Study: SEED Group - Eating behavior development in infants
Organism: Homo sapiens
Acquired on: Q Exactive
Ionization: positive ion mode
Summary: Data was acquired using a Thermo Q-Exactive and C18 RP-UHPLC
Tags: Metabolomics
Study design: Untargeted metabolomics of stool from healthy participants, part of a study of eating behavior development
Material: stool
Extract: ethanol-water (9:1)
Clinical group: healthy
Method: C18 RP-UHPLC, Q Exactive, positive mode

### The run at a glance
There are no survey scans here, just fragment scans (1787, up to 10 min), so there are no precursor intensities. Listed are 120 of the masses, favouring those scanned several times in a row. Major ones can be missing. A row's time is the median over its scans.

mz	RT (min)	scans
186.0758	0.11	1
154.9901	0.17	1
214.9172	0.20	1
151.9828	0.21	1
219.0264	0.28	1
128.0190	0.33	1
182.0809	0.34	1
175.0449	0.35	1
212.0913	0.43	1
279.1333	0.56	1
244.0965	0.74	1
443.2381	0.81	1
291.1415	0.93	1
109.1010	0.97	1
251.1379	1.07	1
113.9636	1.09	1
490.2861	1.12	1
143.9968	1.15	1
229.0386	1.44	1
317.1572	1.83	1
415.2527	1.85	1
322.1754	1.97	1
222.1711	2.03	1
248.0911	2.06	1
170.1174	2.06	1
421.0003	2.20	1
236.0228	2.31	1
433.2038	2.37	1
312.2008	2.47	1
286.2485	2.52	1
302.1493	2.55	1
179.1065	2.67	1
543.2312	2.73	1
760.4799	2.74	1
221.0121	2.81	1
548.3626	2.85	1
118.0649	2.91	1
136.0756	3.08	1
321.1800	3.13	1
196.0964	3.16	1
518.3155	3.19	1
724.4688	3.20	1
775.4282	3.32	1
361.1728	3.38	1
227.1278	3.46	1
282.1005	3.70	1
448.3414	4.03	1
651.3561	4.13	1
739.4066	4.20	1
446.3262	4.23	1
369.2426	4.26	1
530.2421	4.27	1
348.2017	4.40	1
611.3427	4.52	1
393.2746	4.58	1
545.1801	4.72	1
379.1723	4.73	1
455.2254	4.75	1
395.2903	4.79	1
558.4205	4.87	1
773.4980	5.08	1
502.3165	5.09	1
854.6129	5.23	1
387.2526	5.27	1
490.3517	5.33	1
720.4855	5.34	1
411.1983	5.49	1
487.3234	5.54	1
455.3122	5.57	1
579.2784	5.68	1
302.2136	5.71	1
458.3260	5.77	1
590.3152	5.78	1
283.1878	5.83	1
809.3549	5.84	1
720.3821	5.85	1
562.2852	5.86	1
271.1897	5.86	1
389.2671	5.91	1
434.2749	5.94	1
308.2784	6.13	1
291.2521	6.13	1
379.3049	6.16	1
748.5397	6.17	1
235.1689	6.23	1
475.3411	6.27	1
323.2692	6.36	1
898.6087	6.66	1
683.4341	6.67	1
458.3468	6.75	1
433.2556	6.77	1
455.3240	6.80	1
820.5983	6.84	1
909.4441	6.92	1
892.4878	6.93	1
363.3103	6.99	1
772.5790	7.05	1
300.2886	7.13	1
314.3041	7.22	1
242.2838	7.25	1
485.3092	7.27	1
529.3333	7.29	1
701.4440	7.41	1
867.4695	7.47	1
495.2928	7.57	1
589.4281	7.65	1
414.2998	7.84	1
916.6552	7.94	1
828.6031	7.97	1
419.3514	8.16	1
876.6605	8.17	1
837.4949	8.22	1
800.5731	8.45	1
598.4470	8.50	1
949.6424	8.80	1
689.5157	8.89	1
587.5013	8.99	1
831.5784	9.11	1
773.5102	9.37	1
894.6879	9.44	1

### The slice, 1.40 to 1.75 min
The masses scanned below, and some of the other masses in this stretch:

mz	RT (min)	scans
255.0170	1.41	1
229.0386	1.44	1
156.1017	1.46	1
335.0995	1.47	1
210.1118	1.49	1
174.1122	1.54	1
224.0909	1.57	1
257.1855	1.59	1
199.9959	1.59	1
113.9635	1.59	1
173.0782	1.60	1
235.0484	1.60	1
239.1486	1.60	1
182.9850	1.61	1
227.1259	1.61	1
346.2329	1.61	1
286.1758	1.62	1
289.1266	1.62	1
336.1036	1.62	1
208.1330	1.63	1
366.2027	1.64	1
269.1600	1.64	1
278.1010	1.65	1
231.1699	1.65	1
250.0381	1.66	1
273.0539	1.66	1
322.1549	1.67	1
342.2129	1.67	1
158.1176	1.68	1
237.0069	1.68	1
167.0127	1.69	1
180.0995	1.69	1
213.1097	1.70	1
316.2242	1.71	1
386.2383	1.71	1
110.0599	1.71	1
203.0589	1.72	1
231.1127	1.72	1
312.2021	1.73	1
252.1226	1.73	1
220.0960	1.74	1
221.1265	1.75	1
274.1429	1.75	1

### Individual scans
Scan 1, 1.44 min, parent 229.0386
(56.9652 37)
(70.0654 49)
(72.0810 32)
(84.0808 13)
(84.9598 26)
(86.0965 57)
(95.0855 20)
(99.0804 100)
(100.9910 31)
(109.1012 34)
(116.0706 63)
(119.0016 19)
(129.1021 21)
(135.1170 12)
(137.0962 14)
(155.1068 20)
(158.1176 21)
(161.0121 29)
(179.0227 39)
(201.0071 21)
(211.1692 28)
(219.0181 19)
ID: Mass differences fit C2H4 to 201.0071. By mass alone: 70.0654 C4H8N+.

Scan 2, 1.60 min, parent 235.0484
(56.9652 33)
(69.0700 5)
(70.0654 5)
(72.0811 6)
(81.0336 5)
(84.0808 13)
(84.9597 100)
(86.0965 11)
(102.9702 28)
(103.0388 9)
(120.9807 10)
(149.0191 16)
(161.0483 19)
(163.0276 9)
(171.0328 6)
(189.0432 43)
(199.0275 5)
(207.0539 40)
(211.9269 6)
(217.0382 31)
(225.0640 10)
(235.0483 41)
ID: Probably not a sample metabolite as such: calcium adduct ion, CaC7H15O6+.

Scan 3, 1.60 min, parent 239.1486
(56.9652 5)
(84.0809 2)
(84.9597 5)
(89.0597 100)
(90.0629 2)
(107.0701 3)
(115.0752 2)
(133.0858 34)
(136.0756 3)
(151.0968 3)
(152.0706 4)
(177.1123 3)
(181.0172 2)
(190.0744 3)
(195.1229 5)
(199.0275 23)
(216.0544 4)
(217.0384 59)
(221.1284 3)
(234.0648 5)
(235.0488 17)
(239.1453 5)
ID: [M+H]+ of C10H22O6; a weak lead is pentaethylene glycol, OCCOCCOCCOCCOCCO or something close to it.
Fragment ions:
195.1229: C8H19O5+ loss of C2H4O
89.0597: C4H9O2+ loss of C6H14O4
Chance of each structure for C10H22O6 [M+H]+:
pentaethylene glycol, OCCOCCOCCOCCOCCO: 0.45
4-[2-[2-(2-hydroxyethoxy)ethoxy]ethoxy]butane-1,3-diol, OCCOCCOCCOCC(O)CCO: 0.04
not listed: 0.51

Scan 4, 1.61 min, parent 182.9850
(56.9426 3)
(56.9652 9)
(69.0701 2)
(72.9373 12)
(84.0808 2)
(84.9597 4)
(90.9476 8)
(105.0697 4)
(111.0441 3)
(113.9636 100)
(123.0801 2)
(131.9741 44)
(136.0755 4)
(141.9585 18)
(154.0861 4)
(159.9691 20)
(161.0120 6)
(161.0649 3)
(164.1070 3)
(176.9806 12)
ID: Reads as inorganic or metal-containing ion.

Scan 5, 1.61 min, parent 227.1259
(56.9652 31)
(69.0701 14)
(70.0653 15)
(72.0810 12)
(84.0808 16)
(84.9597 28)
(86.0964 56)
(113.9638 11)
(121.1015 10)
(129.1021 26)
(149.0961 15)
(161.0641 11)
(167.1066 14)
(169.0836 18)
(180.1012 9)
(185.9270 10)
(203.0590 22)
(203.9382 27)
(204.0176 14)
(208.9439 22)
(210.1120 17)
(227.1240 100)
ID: By mass alone: 149.0961 C10H13O+, 86.0964 C5H12N+, 84.0808 C5H10N+, 72.0810 C4H10N+, 70.0653 C4H8N+, 69.0701 C5H9+.

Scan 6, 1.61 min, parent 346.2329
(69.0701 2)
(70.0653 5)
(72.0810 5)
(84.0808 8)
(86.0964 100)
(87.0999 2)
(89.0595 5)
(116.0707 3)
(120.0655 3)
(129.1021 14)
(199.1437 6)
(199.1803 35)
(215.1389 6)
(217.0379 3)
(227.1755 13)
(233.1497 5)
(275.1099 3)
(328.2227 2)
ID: [M+H]+ of C16H31N3O5; a weak lead is Leu-Leu-Thr, CC(C)CC(N)C(=O)NC(CC(C)C)C(=O)NC(C(=O)O)C(C)O or something close to it. Likely class: Polypeptides.
Fragment ions:
233.1497: C10H21N2O4+ loss of C6H11NO
227.1755: C12H23N2O2+ loss of C4H9NO3
215.1389: C10H19N2O3+ loss of C6H13NO2
199.1803: C11H23N2O+ loss of C5H9NO4
199.1437: C10H19N2O2+ loss of C6H13NO3
129.1021: C6H13N2O+
89.0595: C4H9O2+
86.0964: C5H12N+
84.0808: C5H10N+
72.0810: C4H10N+
70.0653: C4H8N+

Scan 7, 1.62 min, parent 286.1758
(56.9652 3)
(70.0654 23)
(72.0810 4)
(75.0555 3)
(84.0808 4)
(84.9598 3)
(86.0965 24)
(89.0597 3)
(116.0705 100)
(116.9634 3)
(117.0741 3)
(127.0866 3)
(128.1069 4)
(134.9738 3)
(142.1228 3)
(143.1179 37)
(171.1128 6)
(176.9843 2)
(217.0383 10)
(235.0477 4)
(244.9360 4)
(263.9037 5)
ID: [M+H]+ of C13H23N3O4; a weak lead is Ala-Val-Pro, CC(N)C(=O)NC(C(=O)N1CCCC1C(=O)O)C(C)C or something close to it. Likely class: Carboxylic acids and derivatives.
Fragment ions:
171.1128: C8H15N2O2+ loss of C5H9NO2
143.1179: C7H15N2O+ loss of C6H9NO3
128.1069: C7H14NO+ loss of C6H10N2O3
116.0705: C5H10NO2+ loss of C8H14N2O2
86.0965: C5H12N+
72.0810: C4H10N+
70.0654: C4H8N+
Chance of each structure for C13H23N3O4 [M+H]+:
Ala-Val-Pro, CC(N)C(=O)NC(C(=O)N1CCCC1C(=O)O)C(C)C: 0.45
Val-Ala-Pro, CC(NC(=O)C(N)C(C)C)C(=O)N1CCCC1C(=O)O: 0.04
CC(C)CC(N)C(=O)NCC(=O)N1CCCC1C(=O)O: 0.04
not listed: 0.47

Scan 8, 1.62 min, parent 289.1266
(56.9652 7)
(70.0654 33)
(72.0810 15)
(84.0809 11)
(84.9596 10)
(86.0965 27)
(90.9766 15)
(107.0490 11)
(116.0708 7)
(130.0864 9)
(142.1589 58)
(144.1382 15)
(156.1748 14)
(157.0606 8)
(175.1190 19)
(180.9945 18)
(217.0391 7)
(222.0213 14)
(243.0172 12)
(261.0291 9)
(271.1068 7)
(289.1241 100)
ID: By mass alone: 157.0606 C6H9N2O3+, 130.0864 C6H12NO2+, 116.0708 C5H10NO2+, 86.0965 C5H12N+, 84.0809 C5H10N+, 72.0810 C4H10N+, 70.0654 C4H8N+.

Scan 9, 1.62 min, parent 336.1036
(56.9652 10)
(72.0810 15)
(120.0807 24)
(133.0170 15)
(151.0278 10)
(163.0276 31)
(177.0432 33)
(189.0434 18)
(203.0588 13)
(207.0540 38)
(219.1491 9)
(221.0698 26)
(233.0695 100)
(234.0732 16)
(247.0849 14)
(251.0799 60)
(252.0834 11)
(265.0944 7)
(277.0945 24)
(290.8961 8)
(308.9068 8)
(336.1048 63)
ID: By mass alone: 120.0807 C8H10N+, 72.0810 C4H10N+.

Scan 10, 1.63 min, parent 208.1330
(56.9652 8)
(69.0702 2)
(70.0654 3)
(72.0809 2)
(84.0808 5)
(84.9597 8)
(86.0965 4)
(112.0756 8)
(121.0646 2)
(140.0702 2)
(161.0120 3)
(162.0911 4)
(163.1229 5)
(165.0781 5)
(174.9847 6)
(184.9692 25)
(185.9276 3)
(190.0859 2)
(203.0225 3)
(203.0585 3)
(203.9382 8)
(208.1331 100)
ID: Ion formula probably C12H18NO2+.

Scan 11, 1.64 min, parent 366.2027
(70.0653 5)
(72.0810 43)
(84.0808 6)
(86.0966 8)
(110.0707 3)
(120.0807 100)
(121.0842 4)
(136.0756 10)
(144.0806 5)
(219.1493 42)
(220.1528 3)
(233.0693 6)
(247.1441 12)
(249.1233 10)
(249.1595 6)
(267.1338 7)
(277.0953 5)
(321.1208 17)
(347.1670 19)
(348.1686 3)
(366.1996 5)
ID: [M+H]+ of C18H27N3O5; a weak lead is Thr-Phe-Val, CC(C)C(NC(=O)C(Cc1ccccc1)NC(=O)C(N)C(C)O)C(=O)O or something close to it.
Fragment ions:
366.1996: C18H28N3O5+ precursor
267.1338: C13H19N2O4+ loss of C5H9NO
249.1595: C14H21N2O2+ loss of C4H7NO3
249.1233: C13H17N2O3+ loss of C5H11NO2
247.1441: C14H19N2O2+ loss of C4H9NO3
219.1493: C13H19N2O+ loss of C5H9NO4
144.0806: C10H10N+
136.0756: C8H10NO+
120.0807: C8H10N+
86.0966: C5H12N+
84.0808: C5H10N+
72.0810: C4H10N+
70.0653: C4H8N+

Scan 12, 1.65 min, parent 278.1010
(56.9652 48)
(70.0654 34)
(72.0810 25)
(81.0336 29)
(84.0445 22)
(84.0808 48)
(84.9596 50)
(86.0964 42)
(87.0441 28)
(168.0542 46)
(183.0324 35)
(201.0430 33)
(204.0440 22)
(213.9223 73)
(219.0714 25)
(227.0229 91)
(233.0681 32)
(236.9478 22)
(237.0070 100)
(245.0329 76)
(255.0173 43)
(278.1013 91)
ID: By mass alone: 87.0441 C4H7O2+, 86.0964 C5H12N+, 84.0808 C5H10N+, 84.0445 C4H6NO+, 81.0336 C5H5O+, 72.0810 C4H10N+, 70.0654 C4H8N+.

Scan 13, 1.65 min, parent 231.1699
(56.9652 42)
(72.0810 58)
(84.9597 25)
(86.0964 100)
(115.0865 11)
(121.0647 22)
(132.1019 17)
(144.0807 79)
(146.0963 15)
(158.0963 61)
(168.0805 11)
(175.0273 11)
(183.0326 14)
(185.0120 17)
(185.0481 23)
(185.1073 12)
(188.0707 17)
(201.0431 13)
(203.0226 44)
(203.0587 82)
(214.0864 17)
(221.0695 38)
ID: Ion formula probably C11H23N2O3+. Some main peaks are unassigned, so the spectrum may be mixed.

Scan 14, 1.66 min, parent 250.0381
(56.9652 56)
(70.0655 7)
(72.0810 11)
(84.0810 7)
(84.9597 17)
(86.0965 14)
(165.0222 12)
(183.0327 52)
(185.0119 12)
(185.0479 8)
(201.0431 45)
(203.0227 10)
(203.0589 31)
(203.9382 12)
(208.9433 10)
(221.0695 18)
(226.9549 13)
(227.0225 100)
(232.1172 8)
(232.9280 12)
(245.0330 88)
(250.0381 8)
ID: Reads as metal adduct ion.

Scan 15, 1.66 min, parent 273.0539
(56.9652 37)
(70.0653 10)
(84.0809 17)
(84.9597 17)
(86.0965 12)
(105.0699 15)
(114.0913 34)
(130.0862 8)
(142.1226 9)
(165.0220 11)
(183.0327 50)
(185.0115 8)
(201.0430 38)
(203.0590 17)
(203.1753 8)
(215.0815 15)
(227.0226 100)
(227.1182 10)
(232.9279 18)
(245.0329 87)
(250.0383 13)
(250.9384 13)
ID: By mass alone: 105.0699 C8H9+, 84.0809 C5H10N+, 70.0653 C4H8N+.

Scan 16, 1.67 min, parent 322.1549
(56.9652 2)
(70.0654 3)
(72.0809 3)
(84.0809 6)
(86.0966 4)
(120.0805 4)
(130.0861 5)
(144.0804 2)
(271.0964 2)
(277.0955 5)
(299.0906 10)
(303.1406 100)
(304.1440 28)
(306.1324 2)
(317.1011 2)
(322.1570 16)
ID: Ion formula probably C19H20N3O2+.

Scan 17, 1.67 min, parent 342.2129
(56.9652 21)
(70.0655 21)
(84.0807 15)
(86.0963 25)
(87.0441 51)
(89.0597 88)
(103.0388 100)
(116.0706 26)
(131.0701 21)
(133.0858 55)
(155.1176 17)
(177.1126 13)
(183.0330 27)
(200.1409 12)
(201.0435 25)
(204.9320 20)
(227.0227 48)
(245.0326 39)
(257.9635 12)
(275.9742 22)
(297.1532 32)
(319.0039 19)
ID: Ion formula probably C14H32NO8+. A better scan would help confirm this.
Fragment ions:
297.1532: C12H25O8+ loss of C2H7N
177.1126: C8H17O4+ loss of C6H15NO4
131.0701: C6H11O3+
103.0388: C4H7O3+
89.0597: C4H9O2+
87.0441: C4H7O2+

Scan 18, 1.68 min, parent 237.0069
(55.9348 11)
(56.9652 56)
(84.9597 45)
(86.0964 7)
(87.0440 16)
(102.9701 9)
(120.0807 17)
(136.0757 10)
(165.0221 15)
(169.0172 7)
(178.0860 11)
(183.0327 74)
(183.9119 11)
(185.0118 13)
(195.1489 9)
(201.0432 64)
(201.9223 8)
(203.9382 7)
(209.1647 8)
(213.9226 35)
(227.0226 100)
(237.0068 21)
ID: Probably not a sample metabolite as such: calcium adduct ion, CaC9H9O5+.

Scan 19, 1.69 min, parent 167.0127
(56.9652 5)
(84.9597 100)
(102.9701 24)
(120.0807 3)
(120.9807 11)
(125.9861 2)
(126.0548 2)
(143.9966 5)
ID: Reads as inorganic or metal-containing ion.

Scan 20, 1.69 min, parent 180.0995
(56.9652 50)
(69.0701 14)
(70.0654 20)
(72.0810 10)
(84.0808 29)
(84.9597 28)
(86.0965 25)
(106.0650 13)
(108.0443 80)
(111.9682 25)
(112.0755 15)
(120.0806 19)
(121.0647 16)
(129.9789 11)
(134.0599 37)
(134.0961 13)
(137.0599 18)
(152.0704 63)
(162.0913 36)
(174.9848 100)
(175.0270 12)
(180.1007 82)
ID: By mass alone: 106.0650 C7H8N+, 86.0965 C5H12N+, 84.0808 C5H10N+, 72.0810 C4H10N+, 70.0654 C4H8N+, 69.0701 C5H9+.

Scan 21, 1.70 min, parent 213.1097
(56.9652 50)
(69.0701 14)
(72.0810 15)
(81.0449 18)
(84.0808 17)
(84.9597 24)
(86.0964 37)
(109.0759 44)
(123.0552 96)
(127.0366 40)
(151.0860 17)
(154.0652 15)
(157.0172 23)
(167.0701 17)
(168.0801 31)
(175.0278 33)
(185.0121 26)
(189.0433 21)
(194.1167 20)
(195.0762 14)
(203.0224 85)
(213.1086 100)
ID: By mass alone: 109.0759 C6H9N2+, 84.0808 C5H10N+, 81.0449 C4H5N2+, 72.0810 C4H10N+, 69.0701 C5H9+.

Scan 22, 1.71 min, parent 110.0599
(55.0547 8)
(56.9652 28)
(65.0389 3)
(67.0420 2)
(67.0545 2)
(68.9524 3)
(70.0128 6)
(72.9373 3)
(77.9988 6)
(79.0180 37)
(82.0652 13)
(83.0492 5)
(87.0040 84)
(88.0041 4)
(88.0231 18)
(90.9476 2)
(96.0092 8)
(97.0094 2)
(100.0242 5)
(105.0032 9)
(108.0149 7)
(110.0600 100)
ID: Ion formula probably C6H8NO+. Possibly formed in the source.

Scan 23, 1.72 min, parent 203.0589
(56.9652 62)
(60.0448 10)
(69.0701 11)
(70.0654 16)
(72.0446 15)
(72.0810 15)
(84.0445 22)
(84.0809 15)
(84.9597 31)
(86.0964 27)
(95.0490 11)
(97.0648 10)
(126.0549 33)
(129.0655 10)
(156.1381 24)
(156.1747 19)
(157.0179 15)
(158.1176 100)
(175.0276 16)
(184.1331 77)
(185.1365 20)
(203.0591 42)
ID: Mass differences fit C2H4 to 175.0276, C2H6O to 157.0179. By mass alone: 129.0655 C5H9N2O2+, 97.0648 C6H9O+, 86.0964 C5H12N+, 84.0809 C5H10N+, 84.0445 C4H6NO+, 72.0810 C4H10N+, 72.0446 C3H6NO+, 70.0654 C4H8N+, 69.0701 C5H9+, 60.0448 C2H6NO+.

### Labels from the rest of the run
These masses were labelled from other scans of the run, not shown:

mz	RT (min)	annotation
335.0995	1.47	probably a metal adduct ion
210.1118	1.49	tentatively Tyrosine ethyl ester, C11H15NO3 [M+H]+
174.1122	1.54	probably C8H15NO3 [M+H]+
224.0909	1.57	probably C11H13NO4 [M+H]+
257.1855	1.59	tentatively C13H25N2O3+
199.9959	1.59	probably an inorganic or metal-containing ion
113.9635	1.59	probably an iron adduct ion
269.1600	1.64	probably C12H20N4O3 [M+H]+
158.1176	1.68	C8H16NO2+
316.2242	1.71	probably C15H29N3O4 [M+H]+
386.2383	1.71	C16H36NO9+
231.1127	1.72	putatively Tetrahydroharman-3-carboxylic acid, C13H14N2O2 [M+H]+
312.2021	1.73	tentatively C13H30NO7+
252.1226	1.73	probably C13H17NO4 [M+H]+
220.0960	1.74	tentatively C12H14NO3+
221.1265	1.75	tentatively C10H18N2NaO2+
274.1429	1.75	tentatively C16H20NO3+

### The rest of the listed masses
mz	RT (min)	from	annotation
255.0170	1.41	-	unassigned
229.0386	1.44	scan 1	unassigned
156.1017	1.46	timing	probably [M+H-H2O]+ of the molecule that gives 174.1122 (C8H15NO3)
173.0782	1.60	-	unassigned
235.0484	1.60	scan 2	probably a calcium adduct ion
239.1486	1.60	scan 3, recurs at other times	tentatively pentaethylene glycol or an isomer, C10H22O6 [M+H]+, usually a lab contaminant (perhaps background, or a peak's tail)
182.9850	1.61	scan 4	probably an inorganic or metal-containing ion
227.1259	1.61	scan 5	unassigned
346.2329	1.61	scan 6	tentatively Leu-Leu-Thr or an isomer, C16H31N3O5 [M+H]+
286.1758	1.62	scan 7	tentatively Ala-Val-Pro or an isomer, C13H23N3O4 [M+H]+
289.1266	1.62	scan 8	unassigned
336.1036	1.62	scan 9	unassigned
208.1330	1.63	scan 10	tentatively C12H18NO2+
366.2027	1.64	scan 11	tentatively Thr-Phe-Val or an isomer, C18H27N3O5 [M+H]+
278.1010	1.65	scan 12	unassigned
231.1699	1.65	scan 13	tentatively C11H23N2O3+ (the spectrum may be mixed)
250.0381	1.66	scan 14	probably a metal adduct ion
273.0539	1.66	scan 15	unassigned
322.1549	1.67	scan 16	tentatively C19H20N3O2+
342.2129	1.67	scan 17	tentatively C14H32NO8+
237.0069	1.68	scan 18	probably a calcium adduct ion
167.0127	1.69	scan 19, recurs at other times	probably an inorganic or metal-containing ion (perhaps background, or a peak's tail)
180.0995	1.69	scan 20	unassigned
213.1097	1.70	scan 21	unassigned
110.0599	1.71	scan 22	tentatively C6H8NO+
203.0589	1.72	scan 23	unassigned

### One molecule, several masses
- At 1.54 min, 2 masses probably come from one molecule, C8H15NO3: 174.1122 [M+H]+ and 156.1017 [M+H-H2O]+.